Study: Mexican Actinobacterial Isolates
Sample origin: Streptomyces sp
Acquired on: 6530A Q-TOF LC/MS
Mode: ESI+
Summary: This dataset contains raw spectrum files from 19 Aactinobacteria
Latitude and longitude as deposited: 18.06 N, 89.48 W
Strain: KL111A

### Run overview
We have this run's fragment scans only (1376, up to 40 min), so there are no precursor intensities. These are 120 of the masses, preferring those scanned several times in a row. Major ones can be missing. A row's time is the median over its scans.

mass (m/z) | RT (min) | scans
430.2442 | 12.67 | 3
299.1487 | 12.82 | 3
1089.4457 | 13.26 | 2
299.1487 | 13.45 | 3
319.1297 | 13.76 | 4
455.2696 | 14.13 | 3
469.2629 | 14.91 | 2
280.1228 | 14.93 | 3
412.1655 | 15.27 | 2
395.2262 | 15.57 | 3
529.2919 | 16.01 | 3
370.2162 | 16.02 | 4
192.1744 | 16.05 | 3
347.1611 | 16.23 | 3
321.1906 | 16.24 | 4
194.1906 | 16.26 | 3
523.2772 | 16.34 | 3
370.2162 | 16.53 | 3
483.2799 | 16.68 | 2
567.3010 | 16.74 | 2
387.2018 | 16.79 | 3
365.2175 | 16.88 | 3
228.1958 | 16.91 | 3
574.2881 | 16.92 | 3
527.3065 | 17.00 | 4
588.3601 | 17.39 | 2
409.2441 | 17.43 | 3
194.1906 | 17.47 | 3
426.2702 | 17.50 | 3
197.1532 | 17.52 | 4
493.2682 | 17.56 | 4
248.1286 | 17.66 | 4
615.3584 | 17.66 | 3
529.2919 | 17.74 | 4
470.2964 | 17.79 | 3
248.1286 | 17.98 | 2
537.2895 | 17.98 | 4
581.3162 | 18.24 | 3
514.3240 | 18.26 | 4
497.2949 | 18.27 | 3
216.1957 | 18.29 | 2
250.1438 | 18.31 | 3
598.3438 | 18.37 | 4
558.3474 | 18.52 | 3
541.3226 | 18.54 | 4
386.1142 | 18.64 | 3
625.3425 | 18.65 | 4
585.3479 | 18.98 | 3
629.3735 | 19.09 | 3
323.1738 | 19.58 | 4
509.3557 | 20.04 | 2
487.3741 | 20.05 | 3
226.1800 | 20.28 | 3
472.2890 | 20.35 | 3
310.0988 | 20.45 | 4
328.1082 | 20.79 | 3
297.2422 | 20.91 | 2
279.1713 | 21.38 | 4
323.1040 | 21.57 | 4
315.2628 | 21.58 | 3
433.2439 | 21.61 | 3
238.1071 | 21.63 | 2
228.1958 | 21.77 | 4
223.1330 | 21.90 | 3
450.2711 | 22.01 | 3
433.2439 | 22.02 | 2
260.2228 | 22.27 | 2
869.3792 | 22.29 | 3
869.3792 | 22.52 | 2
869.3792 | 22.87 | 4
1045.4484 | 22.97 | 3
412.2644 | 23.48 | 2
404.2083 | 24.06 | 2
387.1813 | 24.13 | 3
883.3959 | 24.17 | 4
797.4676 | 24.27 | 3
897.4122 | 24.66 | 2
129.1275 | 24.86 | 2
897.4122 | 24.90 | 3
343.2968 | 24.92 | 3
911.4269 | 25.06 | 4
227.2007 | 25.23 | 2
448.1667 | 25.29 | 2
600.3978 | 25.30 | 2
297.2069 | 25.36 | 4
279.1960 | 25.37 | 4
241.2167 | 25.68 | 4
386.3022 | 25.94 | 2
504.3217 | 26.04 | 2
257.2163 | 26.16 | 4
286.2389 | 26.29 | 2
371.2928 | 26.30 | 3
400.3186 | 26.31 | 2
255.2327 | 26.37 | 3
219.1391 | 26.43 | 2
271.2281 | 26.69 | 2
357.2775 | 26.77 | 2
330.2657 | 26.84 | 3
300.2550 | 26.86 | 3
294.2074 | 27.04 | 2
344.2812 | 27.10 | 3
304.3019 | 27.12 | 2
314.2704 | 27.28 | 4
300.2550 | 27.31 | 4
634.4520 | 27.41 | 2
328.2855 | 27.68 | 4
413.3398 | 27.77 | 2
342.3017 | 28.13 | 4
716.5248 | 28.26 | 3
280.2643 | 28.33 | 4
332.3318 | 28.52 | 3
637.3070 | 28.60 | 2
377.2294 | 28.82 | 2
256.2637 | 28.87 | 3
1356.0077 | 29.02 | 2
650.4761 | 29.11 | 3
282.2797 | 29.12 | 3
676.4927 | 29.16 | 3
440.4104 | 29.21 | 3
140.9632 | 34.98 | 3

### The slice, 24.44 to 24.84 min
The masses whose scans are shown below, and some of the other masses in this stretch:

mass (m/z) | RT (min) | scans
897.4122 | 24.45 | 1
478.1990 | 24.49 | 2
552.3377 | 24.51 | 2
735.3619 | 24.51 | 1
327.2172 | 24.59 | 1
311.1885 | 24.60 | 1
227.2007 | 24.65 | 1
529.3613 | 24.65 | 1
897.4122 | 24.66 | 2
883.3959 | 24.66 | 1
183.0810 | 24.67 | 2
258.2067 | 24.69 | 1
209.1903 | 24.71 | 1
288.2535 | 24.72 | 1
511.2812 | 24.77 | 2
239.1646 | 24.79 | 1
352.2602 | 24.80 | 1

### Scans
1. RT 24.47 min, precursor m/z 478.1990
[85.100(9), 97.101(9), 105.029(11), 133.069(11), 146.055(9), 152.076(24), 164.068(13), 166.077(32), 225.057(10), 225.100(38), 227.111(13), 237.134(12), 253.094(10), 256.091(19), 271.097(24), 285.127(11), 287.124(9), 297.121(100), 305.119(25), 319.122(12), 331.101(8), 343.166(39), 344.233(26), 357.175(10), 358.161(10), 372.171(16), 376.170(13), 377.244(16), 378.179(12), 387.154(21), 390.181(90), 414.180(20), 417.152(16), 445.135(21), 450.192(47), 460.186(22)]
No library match. Ranked ion formulas (unconfirmed): C23H32N3O6S+ 0.13. Losses from the precursor: H2O to 460.186, CH2O2 + H2O to 414.180. By mass alone: 97.101 C7H13+, 85.100 C6H13+.

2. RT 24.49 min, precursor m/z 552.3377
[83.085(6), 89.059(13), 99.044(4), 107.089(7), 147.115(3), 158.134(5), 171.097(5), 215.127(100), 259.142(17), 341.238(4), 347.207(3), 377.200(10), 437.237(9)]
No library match. No formula scored well. By mass alone: 89.059 C4H9O2+, 83.085 C6H11+.

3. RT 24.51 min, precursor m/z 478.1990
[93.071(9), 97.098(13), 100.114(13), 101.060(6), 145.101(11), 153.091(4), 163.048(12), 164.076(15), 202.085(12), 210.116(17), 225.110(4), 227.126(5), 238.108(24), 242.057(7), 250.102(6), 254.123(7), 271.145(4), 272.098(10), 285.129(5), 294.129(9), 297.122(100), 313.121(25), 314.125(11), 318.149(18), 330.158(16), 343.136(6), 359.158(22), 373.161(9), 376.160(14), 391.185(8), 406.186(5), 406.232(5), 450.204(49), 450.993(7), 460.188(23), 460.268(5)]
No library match. Ranked ion formulas (unconfirmed): C24H33NO7P+ 0.59; C26H28N3O6+ 0.20. If right, neutral C24H32NO7P, [M+H]+. Assuming C24H33NO7P+: peaks explained: 460.188 C24H31NO6P+, 450.204 C23H33NO6P+, 359.158 C17H28O6P+, 343.136 C23H19O3+, 297.122 C15H22O4P+, 294.129 C22H16N+, 285.129 C21H17O+, 238.108 C12H16NO4+, 227.126 C12H19O4+, 153.091 C9H13O2+, 145.101 C11H13+, 101.060 C5H9O2+, 93.071 C7H9+. Losses from the precursor: H2O to 460.188, CO to 450.204.

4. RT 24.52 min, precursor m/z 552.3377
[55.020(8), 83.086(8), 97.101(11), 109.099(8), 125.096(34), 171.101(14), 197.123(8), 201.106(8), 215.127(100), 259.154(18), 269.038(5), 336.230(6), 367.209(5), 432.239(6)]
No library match. No formula scored well. By mass alone: 97.101 C7H13+, 83.086 C6H11+.

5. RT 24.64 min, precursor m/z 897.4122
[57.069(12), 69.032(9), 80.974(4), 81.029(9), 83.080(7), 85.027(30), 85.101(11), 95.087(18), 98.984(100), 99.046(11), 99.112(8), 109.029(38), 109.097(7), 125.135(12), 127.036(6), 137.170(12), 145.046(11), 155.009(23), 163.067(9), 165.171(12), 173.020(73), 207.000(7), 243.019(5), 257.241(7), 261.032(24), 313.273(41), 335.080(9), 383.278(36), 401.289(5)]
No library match. No formula scored well. By mass alone: 85.101 C6H13+, 57.069 C4H9+.

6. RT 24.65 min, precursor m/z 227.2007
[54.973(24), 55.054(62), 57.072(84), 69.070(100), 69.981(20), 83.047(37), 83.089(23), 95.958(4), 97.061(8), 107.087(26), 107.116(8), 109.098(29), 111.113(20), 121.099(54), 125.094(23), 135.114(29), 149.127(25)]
C14H27O2+; most likely C14H26O2 as [M+H]+. No structure assigned. Some main peaks are unassigned, so the spectrum may be mixed.

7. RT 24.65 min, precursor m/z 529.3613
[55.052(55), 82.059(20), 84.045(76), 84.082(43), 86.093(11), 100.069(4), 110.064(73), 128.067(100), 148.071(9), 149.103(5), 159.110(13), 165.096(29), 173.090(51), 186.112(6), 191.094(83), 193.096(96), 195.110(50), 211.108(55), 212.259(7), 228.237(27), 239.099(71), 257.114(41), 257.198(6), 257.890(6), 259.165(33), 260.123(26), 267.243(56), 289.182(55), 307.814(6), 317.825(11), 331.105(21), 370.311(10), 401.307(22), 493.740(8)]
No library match. No formula scored well. By mass alone: 84.082 C5H10N+, 84.045 C4H6NO+, 55.052 C4H7+. Commonly read as 84.082 (lysine or pipecolate immonium), 84.045 (glutamate or glutamine fragment), though other structures fit.

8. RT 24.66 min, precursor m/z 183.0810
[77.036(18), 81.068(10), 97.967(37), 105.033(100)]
[M+H]+ of C13H10O; best candidate, uncertain: Benzophenone, O=C(c1ccccc1)c1ccccc1. This scan alone may not settle the call.
Annotated peaks: 105.033 = C7H5O+ (C6H6 lost)
Candidates for C13H10O [M+H]+, with the chance of each: Benzophenone, O=C(c1ccccc1)c1ccccc1, p=68%; 1-phenylhepta-2,4-diyn-1-one, CCC#CC#CC(=O)c1ccccc1, p=6%; 2-cyclopenta-2,4-dien-1-ylidene-1-phenylethanone, O=C(C=C1C=CC=C1)c1ccccc1, p=4%; C=C1C=CC=C1C(=O)c1ccccc1 (in silico), p=3%; not listed, p=19%

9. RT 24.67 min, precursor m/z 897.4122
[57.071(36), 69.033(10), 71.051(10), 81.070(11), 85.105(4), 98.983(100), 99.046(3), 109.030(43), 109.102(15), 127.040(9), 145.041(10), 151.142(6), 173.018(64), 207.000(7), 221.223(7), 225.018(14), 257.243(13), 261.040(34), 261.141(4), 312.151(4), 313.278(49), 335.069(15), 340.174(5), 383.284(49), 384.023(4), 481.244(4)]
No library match. No formula scored well. By mass alone: 109.102 C8H13+, 71.051 C4H7O+, 57.071 C4H9+.

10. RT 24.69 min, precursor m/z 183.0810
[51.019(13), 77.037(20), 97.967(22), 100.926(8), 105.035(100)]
Likely Benzophenone, O=C(c1ccccc1)c1ccccc1 (C13H10O, [M+H]+). Likely class: Benzene and substituted derivatives.
Annotated peaks: 105.035 = C7H5O+ benzoyl; 77.037 = C6H5+ phenyl
Candidates for C13H10O [M+H]+, with the chance of each: Benzophenone, O=C(c1ccccc1)c1ccccc1, p=83%; not listed, p=17%

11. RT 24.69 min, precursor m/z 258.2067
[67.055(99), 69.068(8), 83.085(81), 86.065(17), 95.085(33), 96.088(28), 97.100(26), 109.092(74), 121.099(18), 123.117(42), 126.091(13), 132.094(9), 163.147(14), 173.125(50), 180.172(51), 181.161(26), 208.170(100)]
Ion formula probably C14H28NO3+.
Annotated peaks: 208.170 = C13H22NO+; 180.172 = C12H22N+ (C2H6O3 lost); 163.147 = C12H19+; 126.091 = C7H12NO+ (C7H16O2 lost); 123.117 = C9H15+ (C5H13NO3 lost); 121.099 = C9H13+; 97.100 = C7H13+ (C7H15NO3 lost); 95.085 = C7H11+ (C7H17NO3 lost); 83.085 = C6H11+ (C8H17NO3 lost); 69.068 = C5H9+ (C9H19NO3 lost); 67.055 = C5H7+ (C9H21NO3 lost)

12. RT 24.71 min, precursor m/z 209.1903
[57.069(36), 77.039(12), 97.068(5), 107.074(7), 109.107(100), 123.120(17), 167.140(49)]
Ion formula C14H25O+; adduct and structure open. This scan alone may not settle the call. Some main peaks are unassigned, so the spectrum may be mixed.

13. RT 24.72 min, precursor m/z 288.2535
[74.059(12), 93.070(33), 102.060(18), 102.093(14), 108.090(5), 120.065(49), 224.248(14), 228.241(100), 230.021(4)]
Ion formula probably C16H34NO3+. Some main peaks are unassigned, so the spectrum may be mixed.

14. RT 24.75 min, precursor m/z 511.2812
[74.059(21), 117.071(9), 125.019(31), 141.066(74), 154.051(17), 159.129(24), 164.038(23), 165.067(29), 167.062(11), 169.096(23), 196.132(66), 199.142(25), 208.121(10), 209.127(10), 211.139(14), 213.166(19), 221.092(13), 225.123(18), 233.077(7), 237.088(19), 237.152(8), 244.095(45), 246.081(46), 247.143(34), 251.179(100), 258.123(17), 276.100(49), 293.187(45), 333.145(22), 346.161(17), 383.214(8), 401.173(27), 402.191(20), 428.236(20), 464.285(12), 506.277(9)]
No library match. Ranked ion formulas (unconfirmed): C29H39N2O6+ 0.09. By mass alone: 74.059 C3H8NO+.

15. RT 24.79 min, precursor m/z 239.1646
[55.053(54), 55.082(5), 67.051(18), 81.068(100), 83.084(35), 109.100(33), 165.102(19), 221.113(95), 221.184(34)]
Ion formula probably C14H23O3+. This scan alone may not settle the call.
Annotated peaks: 109.100 = C8H13+ (C6H10O3 lost); 83.084 = C6H11+ (C8H12O3 lost); 81.068 = C6H9+ (C8H14O3 lost); 55.053 = C4H7+ (C10H16O3 lost)

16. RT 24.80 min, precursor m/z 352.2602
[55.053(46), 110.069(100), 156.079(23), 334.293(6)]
C19H34N3O3+; most likely C19H33N3O3 as [M+H]+. No structure assigned.

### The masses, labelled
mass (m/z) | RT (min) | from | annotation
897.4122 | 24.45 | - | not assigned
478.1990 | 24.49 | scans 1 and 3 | not assigned
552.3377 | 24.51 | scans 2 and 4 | not assigned
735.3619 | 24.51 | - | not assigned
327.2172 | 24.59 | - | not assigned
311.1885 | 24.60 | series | probably a PEG-type polymer or detergent, in a series with steps of C2H4O
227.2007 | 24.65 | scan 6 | probably C14H26O2 [M+H]+ (the spectrum may be mixed)
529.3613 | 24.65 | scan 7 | not assigned
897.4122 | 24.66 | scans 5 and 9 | not assigned
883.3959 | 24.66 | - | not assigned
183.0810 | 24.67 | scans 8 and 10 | likely Benzophenone, C13H10O [M+H]+, usually a lab contaminant
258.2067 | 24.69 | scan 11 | tentatively C14H28NO3+
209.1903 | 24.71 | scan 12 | probably C14H25O+ (the spectrum may be mixed)
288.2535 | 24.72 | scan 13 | tentatively C16H34NO3+ (the spectrum may be mixed)
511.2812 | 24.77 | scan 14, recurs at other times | not assigned (perhaps background, or a peak's tail)
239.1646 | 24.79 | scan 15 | tentatively C14H23O3+
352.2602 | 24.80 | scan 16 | probably C19H33N3O3 [M+H]+